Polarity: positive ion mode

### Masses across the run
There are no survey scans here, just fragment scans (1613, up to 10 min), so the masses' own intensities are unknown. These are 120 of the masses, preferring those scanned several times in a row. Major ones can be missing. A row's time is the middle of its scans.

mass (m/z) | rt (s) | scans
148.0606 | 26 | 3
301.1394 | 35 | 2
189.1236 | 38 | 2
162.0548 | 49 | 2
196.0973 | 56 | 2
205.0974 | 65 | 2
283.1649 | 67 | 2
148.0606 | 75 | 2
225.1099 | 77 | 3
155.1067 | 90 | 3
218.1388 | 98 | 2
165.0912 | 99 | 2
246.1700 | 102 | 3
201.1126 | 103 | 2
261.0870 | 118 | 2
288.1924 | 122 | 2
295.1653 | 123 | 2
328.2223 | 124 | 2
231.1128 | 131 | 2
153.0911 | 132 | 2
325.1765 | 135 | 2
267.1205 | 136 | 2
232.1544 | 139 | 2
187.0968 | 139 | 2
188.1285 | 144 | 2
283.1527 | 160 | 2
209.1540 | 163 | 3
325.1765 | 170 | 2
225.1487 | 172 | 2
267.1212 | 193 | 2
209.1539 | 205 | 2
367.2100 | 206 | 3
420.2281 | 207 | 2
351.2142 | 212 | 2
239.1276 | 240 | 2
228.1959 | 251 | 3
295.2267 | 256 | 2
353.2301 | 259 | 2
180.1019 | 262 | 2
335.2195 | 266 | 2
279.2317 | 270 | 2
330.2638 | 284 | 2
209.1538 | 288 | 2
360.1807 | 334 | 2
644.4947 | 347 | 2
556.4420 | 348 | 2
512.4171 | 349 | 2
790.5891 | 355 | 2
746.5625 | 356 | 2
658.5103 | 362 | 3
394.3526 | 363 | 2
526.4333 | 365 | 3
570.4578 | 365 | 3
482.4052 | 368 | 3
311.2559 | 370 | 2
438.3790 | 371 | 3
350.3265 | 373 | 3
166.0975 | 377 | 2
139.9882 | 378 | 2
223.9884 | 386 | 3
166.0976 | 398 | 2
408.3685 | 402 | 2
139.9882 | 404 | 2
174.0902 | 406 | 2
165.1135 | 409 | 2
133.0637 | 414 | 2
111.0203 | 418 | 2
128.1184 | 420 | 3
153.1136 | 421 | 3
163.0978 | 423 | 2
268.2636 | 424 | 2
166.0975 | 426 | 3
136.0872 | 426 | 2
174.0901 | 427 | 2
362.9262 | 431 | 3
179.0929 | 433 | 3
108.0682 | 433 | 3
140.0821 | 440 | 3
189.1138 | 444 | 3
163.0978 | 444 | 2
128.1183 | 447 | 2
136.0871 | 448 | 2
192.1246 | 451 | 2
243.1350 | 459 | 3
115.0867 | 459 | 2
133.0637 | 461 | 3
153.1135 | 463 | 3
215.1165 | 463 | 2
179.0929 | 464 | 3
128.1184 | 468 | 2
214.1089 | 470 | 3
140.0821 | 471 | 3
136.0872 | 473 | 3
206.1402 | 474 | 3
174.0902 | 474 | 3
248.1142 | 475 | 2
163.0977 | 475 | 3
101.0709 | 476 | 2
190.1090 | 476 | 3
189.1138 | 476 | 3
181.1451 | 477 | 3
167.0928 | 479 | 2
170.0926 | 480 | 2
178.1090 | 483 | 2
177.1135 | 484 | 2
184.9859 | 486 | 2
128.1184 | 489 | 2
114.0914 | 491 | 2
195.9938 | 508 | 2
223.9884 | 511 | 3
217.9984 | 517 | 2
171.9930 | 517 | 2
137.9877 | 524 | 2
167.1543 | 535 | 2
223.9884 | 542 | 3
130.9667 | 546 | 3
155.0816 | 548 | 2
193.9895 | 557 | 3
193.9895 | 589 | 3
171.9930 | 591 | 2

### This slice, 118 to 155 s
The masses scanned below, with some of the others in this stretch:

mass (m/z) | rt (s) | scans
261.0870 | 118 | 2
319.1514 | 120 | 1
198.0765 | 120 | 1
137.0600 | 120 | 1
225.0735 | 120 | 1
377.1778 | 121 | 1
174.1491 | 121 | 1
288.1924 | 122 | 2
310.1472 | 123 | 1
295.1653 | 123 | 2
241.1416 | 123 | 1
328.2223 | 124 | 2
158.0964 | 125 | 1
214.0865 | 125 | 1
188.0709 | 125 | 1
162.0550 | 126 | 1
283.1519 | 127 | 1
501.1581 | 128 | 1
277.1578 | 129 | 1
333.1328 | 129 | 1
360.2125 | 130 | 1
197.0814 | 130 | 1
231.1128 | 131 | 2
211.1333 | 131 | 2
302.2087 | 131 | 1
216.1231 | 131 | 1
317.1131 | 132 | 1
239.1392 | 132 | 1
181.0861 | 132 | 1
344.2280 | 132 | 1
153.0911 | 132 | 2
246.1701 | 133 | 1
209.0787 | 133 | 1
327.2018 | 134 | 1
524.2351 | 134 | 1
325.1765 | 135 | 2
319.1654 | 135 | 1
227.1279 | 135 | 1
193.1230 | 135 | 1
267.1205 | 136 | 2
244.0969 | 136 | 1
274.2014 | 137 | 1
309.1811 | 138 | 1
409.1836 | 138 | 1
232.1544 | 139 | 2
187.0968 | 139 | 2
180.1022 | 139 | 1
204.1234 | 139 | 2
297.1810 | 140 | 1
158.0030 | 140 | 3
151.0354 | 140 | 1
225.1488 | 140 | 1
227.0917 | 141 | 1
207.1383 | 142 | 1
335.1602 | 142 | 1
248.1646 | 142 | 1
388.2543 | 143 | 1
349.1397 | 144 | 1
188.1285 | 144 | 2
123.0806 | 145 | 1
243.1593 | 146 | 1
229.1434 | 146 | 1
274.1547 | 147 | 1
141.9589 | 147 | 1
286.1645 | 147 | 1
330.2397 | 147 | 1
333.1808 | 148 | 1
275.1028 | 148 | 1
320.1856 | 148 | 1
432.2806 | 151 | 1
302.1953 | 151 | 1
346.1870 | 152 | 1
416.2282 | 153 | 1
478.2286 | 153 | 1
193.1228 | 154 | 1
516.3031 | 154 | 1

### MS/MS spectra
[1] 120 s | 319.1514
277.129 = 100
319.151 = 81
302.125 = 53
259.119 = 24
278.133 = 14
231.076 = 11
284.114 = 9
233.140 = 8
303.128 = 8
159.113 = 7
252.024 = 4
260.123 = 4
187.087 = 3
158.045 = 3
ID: Ion formula probably C14H19N6O3+. Estimated probability 0.77.
Annotated peaks:
- m/z 159.113 C7H15N2O2+
- m/z 231.076 C12H11N2O3+ (C2H8N4 lost)
- m/z 233.140 C12H17N4O+ (C2H2N2O2 lost)
- m/z 259.119 C13H15N4O2+ (CH4N2O lost)
- m/z 277.129 C13H17N4O3+ (CH2N2 lost)
- m/z 284.114 C14H14N5O2+ (H2O + NH3 lost)
- m/z 302.125 C14H16N5O3+ (NH3 lost)
- m/z 319.151 C14H19N6O3+ (precursor)

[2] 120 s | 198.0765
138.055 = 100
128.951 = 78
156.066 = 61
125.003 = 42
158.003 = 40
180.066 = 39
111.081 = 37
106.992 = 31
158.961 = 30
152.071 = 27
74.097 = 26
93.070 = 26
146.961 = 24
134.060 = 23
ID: Composition C9H12NO4+; not identified further. Estimated probability 0.97.
Annotated peaks:
- m/z 93.070 C7H9+
- m/z 111.081 C7H11O+ (C2HNO3 lost)
- m/z 134.060 C8H8NO+ (CH2O2 + H2O lost)
- m/z 138.055 C7H8NO2+ (C2H4O2 lost)
- m/z 152.071 C8H10NO2+ (CH2O2 lost)
- m/z 156.066 C7H10NO3+ (C2H2O lost)
- m/z 180.066 C9H10NO3+ (H2O lost)

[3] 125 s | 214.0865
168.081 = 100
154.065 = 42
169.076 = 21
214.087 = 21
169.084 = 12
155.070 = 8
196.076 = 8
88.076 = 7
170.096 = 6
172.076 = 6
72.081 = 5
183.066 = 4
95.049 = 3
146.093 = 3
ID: Composition C13H12NO2+; not identified further. Estimated probability 1.00.
Annotated peaks:
- m/z 154.065 C11H8N+ (C2H4O2 lost)
- m/z 168.081 C12H10N+ (CH2O2 lost)
- m/z 170.096 C12H12N+ (CO2 lost)
- m/z 172.076 C11H10NO+ (C2H2O lost)
- m/z 196.076 C13H10NO+ (H2O lost)
- m/z 214.087 C13H12NO2+ (precursor)

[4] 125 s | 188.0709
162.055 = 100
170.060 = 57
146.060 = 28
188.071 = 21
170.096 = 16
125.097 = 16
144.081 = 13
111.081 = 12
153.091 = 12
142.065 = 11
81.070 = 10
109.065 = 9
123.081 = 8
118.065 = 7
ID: Composition C11H10NO2+; not identified further. Possibly formed in the source. Estimated probability 1.00.
Annotated peaks:
- m/z 118.065 C8H8N+ (C3H2O2 lost)
- m/z 142.065 C10H8N+ (CH2O2 lost)
- m/z 144.081 C10H10N+ (CO2 lost)
- m/z 146.060 C9H8NO+ (C2H2O lost)
- m/z 162.055 C9H8NO2+ (C2H2 lost)
- m/z 170.060 C11H8NO+ (H2O lost)
- m/z 188.071 C11H10NO2+ (precursor)

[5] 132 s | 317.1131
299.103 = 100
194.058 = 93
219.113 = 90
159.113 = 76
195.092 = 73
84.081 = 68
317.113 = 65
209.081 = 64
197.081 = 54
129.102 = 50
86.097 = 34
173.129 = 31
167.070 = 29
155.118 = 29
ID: Ion formula probably C16H17N2O5+. Estimated probability 0.61.
Annotated peaks:
- m/z 84.081 C5H10N+
- m/z 167.070 C9H11O3+
- m/z 194.058 C10H10O4+•
- m/z 195.092 C13H11N2+
- m/z 197.081 C10H13O4+
- m/z 209.081 C11H13O4+
- m/z 219.113 C12H15N2O2+ (C4H2O3 lost)
- m/z 299.103 C16H15N2O4+ (H2O lost)
- m/z 317.113 C16H17N2O5+ (precursor)

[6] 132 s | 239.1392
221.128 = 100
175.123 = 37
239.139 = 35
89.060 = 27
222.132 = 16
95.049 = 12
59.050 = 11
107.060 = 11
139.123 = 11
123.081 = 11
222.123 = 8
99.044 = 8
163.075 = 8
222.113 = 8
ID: Composition C12H19N2O3+; not identified further. This scan alone may not settle the call. Estimated probability 0.96.
Annotated peaks:
- m/z 59.050 C3H7O+
- m/z 95.049 C6H7O+
- m/z 99.044 C5H7O2+
- m/z 107.060 C6H7N2+
- m/z 123.081 C8H11O+
- m/z 139.123 C8H15N2+
- m/z 163.075 C10H11O2+ (C2H8N2O lost)
- m/z 175.123 C11H15N2+ (CH2O2 + H2O lost)
- m/z 221.128 C12H17N2O2+ (H2O lost)
- m/z 222.113 C12H16NO3+ (NH3 lost)
- m/z 239.139 C12H19N2O3+ (precursor)

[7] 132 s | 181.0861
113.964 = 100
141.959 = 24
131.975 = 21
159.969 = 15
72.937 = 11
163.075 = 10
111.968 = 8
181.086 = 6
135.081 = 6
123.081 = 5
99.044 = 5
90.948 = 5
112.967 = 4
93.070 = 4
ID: Ion formula probably C10H13O3+. Much of the strong signal is not assigned to this ion.

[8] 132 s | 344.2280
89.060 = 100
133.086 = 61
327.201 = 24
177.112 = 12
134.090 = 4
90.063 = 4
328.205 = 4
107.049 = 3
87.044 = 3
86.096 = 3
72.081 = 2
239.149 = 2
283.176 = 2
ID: Best structure, with high confidence: heptaethylene glycol, OCCOCCOCCOCCOCCOCCOCCO (C14H30O8, [M+NH4]+). Estimated probability 0.96. Class: Organooxygen compounds.
Annotated peaks:
- m/z 89.060 C4H9O2+ (piece *CCOCCO)
- m/z 133.086 C6H13O3+ (piece *CCOCCOCCO)
- m/z 177.112 C8H17O4+ (piece *CCOCCOCCOCCO)
- m/z 327.201 C14H31O8+ (NH3 lost)
Structure candidates for C14H30O8 [M+NH4]+, most likely first:
- heptaethylene glycol, OCCOCCOCCOCCOCCOCCOCCO 0.96
- other 0.04

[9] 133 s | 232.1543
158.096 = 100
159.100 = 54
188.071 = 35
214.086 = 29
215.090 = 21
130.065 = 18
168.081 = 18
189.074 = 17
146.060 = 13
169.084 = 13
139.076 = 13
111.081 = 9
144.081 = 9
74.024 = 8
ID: Composition C11H22NO4+; not identified further. Much of the strong signal is not assigned to this ion.

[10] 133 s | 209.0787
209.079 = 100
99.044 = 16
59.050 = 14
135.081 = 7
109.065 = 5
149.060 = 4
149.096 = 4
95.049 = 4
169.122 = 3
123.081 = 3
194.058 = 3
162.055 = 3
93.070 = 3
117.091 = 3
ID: Small ions: 123.081 C8H11O+, 117.091 C6H13O2+, 109.065 C7H9O+, 99.044 C5H7O2+, 95.049 C6H7O+, 93.070 C7H9+, 59.050 C3H7O+.

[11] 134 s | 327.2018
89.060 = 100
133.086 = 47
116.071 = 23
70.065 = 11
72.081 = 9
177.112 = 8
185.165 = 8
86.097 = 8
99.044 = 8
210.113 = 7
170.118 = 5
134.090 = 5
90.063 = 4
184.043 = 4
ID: Comes out with scan 8, and together they fit one molecule, C14H30O8, as [M+NH4]+ there and [M+H]+ here. Without that clue: Small ions: 170.118 C9H16NO2+, 133.086 C6H13O3+, 116.071 C5H10NO2+, 99.044 C5H7O2+, 89.060 C4H9O2+, 86.097 C5H12N+, 72.081 C4H10N+, 70.065 C4H8N+. Often a marker: 133.086 (polyethylene glycol unit), 89.060 (polyethylene glycol unit); isomers are possible.

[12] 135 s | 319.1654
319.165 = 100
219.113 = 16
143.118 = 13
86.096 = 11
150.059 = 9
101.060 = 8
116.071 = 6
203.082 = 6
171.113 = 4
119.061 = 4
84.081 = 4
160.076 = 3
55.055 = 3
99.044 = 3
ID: Ion formula probably C17H23N2O4+. Another ion of the same compound would help confirm this. Estimated probability 0.85.
Annotated peaks:
- m/z 55.055 C4H7+
- m/z 84.081 C5H10N+
- m/z 86.096 C5H12N+
- m/z 99.044 C5H7O2+
- m/z 101.060 C5H9O2+
- m/z 116.071 C5H10NO2+
- m/z 119.061 C7H7N2+
- m/z 143.118 C7H15N2O+
- m/z 160.076 C10H10NO+
- m/z 171.113 C8H15N2O2+
- m/z 203.082 C11H11N2O2+
- m/z 219.113 C12H15N2O2+
- m/z 319.165 C17H23N2O4+ (precursor)

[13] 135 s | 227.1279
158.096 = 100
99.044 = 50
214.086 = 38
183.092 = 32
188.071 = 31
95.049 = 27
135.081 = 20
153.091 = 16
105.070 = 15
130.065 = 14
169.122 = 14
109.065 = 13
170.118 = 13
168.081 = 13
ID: Composition C12H19O4+; not identified further. This scan alone may not settle the call. Much of the strong signal is not assigned to this ion.

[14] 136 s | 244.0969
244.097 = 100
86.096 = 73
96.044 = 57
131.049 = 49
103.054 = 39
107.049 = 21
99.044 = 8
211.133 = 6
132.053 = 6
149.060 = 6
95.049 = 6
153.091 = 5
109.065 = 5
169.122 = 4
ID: Ion formula probably C14H14NO3+. Estimated probability 0.67.
Annotated peaks:
- m/z 95.049 C6H7O+
- m/z 96.044 C5H6NO+
- m/z 99.044 C5H7O2+
- m/z 103.054 C8H7+
- m/z 107.049 C7H7O+
- m/z 109.065 C7H9O+
- m/z 131.049 C9H7O+
- m/z 149.060 C9H9O2+ (C5H5NO lost)
- m/z 244.097 C14H14NO3+ (precursor)
Structure candidates for C14H14NO3 [M]+, most likely first:
- 2-(3-hydroxypyridin-1-ium-1-yl)-3-phenylpropanoate, O=C(O)C(Cc1ccccc1)[n+]1cccc(O)c1 0.38
- other 0.62

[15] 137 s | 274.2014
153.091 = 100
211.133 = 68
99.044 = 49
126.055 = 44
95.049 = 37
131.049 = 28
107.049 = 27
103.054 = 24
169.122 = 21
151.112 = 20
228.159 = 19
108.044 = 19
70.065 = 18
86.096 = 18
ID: Ion formula probably C14H28NO4+. This scan alone may not settle the call. Estimated probability 0.87.
Annotated peaks:
- m/z 70.065 C4H8N+
- m/z 86.096 C5H12N+
- m/z 95.049 C6H7O+
- m/z 99.044 C5H7O2+
- m/z 103.054 C8H7+
- m/z 107.049 C7H7O+
- m/z 108.044 C6H6NO+
- m/z 126.055 C6H8NO2+
- m/z 131.049 C9H7O+
- m/z 169.122 C10H17O2+
- m/z 211.133 C12H19O3+
- m/z 228.159 C12H22NO3+ (C2H6O lost)

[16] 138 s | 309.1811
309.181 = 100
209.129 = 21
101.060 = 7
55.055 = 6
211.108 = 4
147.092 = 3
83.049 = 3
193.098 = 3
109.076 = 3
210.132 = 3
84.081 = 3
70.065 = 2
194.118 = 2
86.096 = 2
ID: Likely formula C16H24N2O4 ([M+H]+, ion C16H25N2O4+). This scan alone may not settle the call. Estimated probability 0.78.
Annotated peaks:
- m/z 55.055 C4H7+
- m/z 70.065 C4H8N+
- m/z 83.049 C5H7O+
- m/z 84.081 C5H10N+
- m/z 86.096 C5H12N+
- m/z 101.060 C5H9O2+
- m/z 109.076 C6H9N2+
- m/z 147.092 C9H11N2+
- m/z 193.098 C10H13N2O2+
- m/z 194.118 C11H16NO2+
- m/z 209.129 C11H17N2O2+
- m/z 211.108 C10H15N2O3+ (C6H10O lost)
- m/z 309.181 C16H25N2O4+ (precursor)

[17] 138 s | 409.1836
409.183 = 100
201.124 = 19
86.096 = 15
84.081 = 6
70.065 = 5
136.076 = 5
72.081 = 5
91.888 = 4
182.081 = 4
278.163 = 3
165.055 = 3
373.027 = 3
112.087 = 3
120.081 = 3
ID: Small ions: 136.076 C8H10NO+, 120.081 C8H10N+, 112.087 C5H10N3+, 86.096 C5H12N+, 84.081 C5H10N+, 72.081 C4H10N+, 70.065 C4H8N+. Often a marker: 136.076 (tyrosine immonium), 86.096 (leucine or isoleucine immonium), 84.081 (lysine or pipecolate immonium); isomers are possible.

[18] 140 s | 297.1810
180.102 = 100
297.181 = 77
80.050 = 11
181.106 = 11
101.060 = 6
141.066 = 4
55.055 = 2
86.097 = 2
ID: Ion formula probably C15H25N2O4+. Estimated probability 0.51.
Annotated peaks:
- m/z 80.050 C5H6N+
- m/z 101.060 C5H9O2+
- m/z 141.066 C6H9N2O2+
- m/z 180.102 C10H14NO2+
- m/z 297.181 C15H25N2O4+ (precursor)

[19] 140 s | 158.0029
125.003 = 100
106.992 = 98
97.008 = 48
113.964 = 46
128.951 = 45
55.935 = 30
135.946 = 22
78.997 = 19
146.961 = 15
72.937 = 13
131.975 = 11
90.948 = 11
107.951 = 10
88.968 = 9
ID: Probably not a sample metabolite as such: iron adduct ion, FeC5H10O2+. This scan alone may not settle the call. Estimated probability 0.95.

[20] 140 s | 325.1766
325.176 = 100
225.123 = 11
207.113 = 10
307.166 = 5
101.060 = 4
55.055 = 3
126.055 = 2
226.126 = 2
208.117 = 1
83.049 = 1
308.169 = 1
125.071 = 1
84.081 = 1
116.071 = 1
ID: Ion formula probably C16H25N2O5+. This scan alone may not settle the call. Estimated probability 0.77.
Annotated peaks:
- m/z 55.055 C4H7+
- m/z 83.049 C5H7O+
- m/z 84.081 C5H10N+
- m/z 101.060 C5H9O2+
- m/z 116.071 C5H10NO2+
- m/z 125.071 C6H9N2O+
- m/z 126.055 C6H8NO2+
- m/z 207.113 C11H15N2O2+
- m/z 225.123 C11H17N2O3+
- m/z 307.166 C16H23N2O4+ (H2O lost)
- m/z 325.176 C16H25N2O5+ (precursor)

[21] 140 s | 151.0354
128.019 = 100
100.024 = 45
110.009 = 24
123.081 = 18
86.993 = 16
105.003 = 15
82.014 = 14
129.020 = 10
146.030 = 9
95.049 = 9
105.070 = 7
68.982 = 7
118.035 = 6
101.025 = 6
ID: Probably not a sample metabolite as such: magnesium adduct ion, MgC5H7N2O2+. Estimated probability 0.79.

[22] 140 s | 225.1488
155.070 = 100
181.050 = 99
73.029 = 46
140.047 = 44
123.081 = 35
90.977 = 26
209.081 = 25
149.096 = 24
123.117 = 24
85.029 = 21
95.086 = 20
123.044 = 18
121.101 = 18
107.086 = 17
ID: Likely formula C13H20O3 ([M+H]+, ion C13H21O3+). Estimated probability 0.74.
Annotated peaks:
- m/z 73.029 C3H5O2+
- m/z 85.029 C4H5O2+
- m/z 95.086 C7H11+
- m/z 107.086 C8H11+
- m/z 121.101 C9H13+
- m/z 123.044 C7H7O2+
- m/z 123.081 C8H11O+
- m/z 123.117 C9H15+
- m/z 140.047 C7H8O3+•
- m/z 149.096 C10H13O+ (C3H8O2 lost)
- m/z 155.070 C8H11O3+ (C5H10 lost)

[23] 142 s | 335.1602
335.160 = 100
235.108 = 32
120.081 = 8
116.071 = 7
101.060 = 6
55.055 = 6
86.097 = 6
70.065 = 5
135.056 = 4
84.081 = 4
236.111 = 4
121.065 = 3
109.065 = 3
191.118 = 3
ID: Ion formula probably C17H23N2O5+. Another ion of the same compound would help confirm this. Estimated probability 0.81.
Annotated peaks:
- m/z 55.055 C4H7+
- m/z 70.065 C4H8N+
- m/z 84.081 C5H10N+
- m/z 86.097 C5H12N+
- m/z 101.060 C5H9O2+
- m/z 109.065 C7H9O+
- m/z 116.071 C5H10NO2+
- m/z 120.081 C8H10N+
- m/z 121.065 C8H9O+
- m/z 135.056 C7H7N2O+
- m/z 191.118 C11H15N2O+
- m/z 235.108 C12H15N2O3+
- m/z 335.160 C17H23N2O5+ (precursor)

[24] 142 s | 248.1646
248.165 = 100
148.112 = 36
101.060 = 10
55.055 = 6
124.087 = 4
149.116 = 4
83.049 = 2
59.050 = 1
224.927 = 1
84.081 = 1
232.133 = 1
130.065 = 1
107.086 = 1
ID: Composition C15H22NO2+; not identified further. Estimated probability 1.00.
Annotated peaks:
- m/z 55.055 C4H7+
- m/z 83.049 C5H7O+
- m/z 101.060 C5H9O2+
- m/z 148.112 C10H14N+
- m/z 248.165 C15H22NO2+ (precursor)

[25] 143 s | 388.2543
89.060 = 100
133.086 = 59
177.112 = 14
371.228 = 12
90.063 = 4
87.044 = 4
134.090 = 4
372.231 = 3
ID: Likely Octaethylene glycol, OCCOCCOCCOCCOCCOCCOCCOCCO (C16H34O9, [M+NH4]+). Estimated probability 0.90. Class: Organooxygen compounds.
Annotated peaks:
- m/z 89.060 C4H9O2+ (piece *CCOCCO)
- m/z 133.086 C6H13O3+ (piece *CCOCCOCCO)
- m/z 177.112 C8H17O4+ (piece *CCOCCOCCOCCO)
- m/z 371.228 C16H35O9+ (NH3 lost)
Structure candidates for C16H34O9 [M+NH4]+, most likely first:
- Octaethylene glycol, OCCOCCOCCOCCOCCOCCOCCOCCO 0.90
- other 0.10

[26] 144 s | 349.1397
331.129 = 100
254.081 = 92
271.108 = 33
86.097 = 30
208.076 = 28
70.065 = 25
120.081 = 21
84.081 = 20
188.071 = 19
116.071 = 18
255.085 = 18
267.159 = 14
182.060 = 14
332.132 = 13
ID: C17H21N2O6+ fits the precursor's mass; [M+H]+ of C17H20N2O6. Structure not assigned.
Annotated peaks:
- m/z 70.065 C4H8N+
- m/z 84.081 C5H10N+
- m/z 86.097 C5H12N+
- m/z 116.071 C5H10NO2+
- m/z 120.081 C8H10N+
- m/z 182.060 C12H8NO+
- m/z 188.071 C11H10NO2+
- m/z 208.076 C14H10NO+
- m/z 254.081 C15H12NO3+
- m/z 271.108 C15H15N2O3+ (C2H6O3 lost)
- m/z 331.129 C17H19N2O5+ (H2O lost)

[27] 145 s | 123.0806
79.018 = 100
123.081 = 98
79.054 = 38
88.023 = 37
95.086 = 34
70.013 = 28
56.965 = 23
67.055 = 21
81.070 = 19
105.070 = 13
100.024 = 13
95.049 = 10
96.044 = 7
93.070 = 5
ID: Likely formula C8H10O ([M+H]+, ion C8H11O+). Estimated probability 0.86.
Annotated peaks:
- m/z 67.055 C5H7+ (C3H4O lost)
- m/z 79.018 C5H3O+ (C3H8 lost)
- m/z 79.054 C6H7+ (C2H4O lost)
- m/z 81.070 C6H9+ (C2H2O lost)
- m/z 93.070 C7H9+ (CH2O lost)
- m/z 95.049 C6H7O+ (C2H4 lost)
- m/z 95.086 C7H11+ (CO lost)
- m/z 105.070 C8H9+ (H2O lost)
- m/z 123.081 C8H11O+ (precursor)

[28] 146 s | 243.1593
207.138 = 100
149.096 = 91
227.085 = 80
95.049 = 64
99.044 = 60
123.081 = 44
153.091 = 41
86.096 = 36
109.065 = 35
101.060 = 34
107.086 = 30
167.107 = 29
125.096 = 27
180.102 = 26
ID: Precursor loses 2 H2O to 207.138. Small ions: 125.096 C8H13O+, 123.081 C8H11O+, 109.065 C7H9O+, 107.086 C8H11+, 101.060 C5H9O2+, 99.044 C5H7O2+, 95.049 C6H7O+, 86.096 C5H12N+. Often a marker: 86.096 (leucine or isoleucine immonium); isomers are possible.

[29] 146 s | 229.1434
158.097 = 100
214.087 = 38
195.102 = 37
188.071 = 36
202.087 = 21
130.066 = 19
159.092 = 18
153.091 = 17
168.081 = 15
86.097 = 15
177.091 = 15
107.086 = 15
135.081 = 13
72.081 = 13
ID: Small ions: 159.092 C10H11N2+, 158.097 C11H12N+, 153.091 C9H13O2+, 130.066 C9H8N+, 107.086 C8H11+, 86.097 C5H12N+, 72.081 C4H10N+. Often a marker: 159.092 (tryptophan immonium), 130.066 (indole methylene); isomers are possible.

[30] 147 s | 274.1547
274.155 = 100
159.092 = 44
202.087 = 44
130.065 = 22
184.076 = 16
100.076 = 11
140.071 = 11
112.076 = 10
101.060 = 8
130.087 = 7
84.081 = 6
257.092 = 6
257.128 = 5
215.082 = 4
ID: Ion C15H20N3O2+; neutral C15H19N3O2, RDBE 8; structure open.
Annotated peaks:
- m/z 84.081 C5H10N+
- m/z 100.076 C5H10NO+
- m/z 101.060 C5H9O2+
- m/z 112.076 C6H10NO+
- m/z 130.065 C9H8N+
- m/z 130.087 C6H12NO2+
- m/z 140.071 C7H10NO2+
- m/z 159.092 C10H11N2+
- m/z 184.076 C12H10NO+ (C3H10N2O lost)
- m/z 202.087 C12H12NO2+ (C3H8N2 lost)
- m/z 215.082 C12H11N2O2+ (C3H9N lost)
- m/z 257.128 C15H17N2O2+ (NH3 lost)
- m/z 274.155 C15H20N3O2+ (precursor)

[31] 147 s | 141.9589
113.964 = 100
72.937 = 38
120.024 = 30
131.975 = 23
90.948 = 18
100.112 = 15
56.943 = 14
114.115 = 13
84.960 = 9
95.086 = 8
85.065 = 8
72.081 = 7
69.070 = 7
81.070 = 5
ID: Likely inorganic or metal-containing ion. Estimated probability 0.80.

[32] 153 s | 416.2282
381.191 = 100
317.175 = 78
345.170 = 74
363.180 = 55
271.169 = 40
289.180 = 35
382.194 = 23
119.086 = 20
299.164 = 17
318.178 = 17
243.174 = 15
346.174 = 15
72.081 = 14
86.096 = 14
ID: Likely formula C20H30O8 ([M+NH4]+, ion C20H34NO8+). Estimated probability 0.97.
Annotated peaks:
- m/z 119.086 C9H11+
- m/z 243.174 C17H23O+
- m/z 271.169 C18H23O2+
- m/z 289.180 C18H25O3+
- m/z 299.164 C19H23O3+
- m/z 317.175 C19H25O4+
- m/z 345.170 C20H25O5+
- m/z 363.180 C20H27O6+ (2 H2O + NH3 lost)
- m/z 381.191 C20H29O7+ (H2O + NH3 lost)

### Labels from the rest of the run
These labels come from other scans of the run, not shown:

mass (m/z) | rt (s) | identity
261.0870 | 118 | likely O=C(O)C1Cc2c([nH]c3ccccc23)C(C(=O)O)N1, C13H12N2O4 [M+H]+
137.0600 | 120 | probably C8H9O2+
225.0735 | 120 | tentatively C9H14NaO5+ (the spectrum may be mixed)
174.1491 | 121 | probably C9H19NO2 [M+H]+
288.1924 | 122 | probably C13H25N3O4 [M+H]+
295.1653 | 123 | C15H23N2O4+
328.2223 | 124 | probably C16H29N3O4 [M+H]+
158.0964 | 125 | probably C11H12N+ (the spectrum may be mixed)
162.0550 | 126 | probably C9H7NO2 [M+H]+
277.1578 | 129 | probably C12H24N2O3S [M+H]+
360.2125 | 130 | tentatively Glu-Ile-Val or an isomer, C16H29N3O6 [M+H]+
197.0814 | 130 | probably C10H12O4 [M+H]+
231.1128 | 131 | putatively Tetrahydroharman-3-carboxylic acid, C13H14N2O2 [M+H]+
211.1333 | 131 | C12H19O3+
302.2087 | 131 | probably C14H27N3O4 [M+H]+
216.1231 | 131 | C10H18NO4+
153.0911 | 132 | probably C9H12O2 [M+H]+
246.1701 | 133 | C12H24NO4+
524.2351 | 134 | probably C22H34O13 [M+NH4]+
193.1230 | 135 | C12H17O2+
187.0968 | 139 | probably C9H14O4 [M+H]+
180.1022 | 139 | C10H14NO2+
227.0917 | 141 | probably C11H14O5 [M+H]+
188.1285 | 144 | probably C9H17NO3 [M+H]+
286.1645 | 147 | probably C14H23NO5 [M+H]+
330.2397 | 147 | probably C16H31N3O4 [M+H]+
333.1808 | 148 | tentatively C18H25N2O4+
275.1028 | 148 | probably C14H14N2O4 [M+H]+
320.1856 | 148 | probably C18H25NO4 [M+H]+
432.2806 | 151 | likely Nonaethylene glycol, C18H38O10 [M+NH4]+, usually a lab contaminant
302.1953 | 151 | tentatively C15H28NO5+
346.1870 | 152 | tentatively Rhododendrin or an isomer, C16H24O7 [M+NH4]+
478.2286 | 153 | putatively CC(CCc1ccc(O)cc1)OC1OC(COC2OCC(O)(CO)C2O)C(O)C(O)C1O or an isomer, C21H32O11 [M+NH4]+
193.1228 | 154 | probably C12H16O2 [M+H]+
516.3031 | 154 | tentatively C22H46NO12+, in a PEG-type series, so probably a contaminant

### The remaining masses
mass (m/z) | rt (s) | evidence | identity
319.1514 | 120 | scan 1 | tentatively C14H19N6O3+
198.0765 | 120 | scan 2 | C9H12NO4+
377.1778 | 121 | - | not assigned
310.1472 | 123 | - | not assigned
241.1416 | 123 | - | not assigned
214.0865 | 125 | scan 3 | C13H12NO2+
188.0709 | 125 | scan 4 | C11H10NO2+
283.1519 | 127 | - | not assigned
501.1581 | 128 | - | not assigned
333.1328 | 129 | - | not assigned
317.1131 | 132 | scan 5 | tentatively C16H17N2O5+
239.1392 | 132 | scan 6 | probably C12H19N2O3+
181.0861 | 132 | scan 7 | tentatively C10H13O3+ (the spectrum may be mixed)
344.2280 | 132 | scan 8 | heptaethylene glycol, C14H30O8 [M+NH4]+, usually a lab contaminant
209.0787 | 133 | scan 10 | not assigned
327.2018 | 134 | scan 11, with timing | probably [M+H]+ of the molecule that gives 344.2280 (heptaethylene glycol), usually a lab contaminant
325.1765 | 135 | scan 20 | tentatively C16H25N2O5+
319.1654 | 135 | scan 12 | tentatively C17H23N2O4+
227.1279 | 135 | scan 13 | probably C12H19O4+ (the spectrum may be mixed)
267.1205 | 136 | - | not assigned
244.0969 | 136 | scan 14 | tentatively C14H14NO3+
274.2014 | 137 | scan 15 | tentatively C14H28NO4+
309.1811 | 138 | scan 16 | probably C16H24N2O4 [M+H]+
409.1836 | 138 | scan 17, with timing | probably [M+K]+ of the molecule that gives 388.2543 (likely Octaethylene glycol), usually a lab contaminant
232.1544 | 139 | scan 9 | probably C11H22NO4+ (the spectrum may be mixed)
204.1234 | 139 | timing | probably [M+NH4]+ of the molecule that gives 187.0968 (C9H14O4)
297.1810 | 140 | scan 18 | tentatively C15H25N2O4+
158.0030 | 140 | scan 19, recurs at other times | probably an iron adduct ion (perhaps background, or a peak's tail)
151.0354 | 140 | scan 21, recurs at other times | probably a magnesium adduct ion (perhaps background, or a peak's tail)
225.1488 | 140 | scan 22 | probably C13H20O3 [M+H]+
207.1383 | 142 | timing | probably [M+H-H2O]+ of the molecule that gives 225.1488 (C13H20O3)
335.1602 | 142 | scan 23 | tentatively C17H23N2O5+
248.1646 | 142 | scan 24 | C15H22NO2+
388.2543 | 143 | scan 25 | likely Octaethylene glycol, C16H34O9 [M+NH4]+, usually a lab contaminant
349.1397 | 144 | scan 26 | probably C17H20N2O6 [M+H]+
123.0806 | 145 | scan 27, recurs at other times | probably C8H10O [M+H]+ (perhaps background, or a peak's tail)
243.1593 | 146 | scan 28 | not assigned
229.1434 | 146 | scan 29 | not assigned
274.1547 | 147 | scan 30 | C15H20N3O2+
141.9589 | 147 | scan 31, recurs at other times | probably an inorganic or metal-containing ion (perhaps background, or a peak's tail)
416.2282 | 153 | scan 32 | probably C20H30O8 [M+NH4]+

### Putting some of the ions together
- At 132 s, 2 masses probably come from one molecule, heptaethylene glycol (C14H30O8), usually a lab contaminant: 344.2280 [M+NH4]+ and 327.2018 [M+H]+.
- At 139 s, 2 masses probably come from one molecule, C9H14O4: 187.0968 [M+H]+ and 204.1234 [M+NH4]+.
- At 140 s, 2 masses probably come from one molecule, C13H20O3: 225.1488 [M+H]+ and 207.1383 [M+H-H2O]+.
- At 143 s, 2 masses probably come from one molecule, likely Octaethylene glycol (C16H34O9), usually a lab contaminant: 388.2543 [M+NH4]+ and 409.1836 [M+K]+.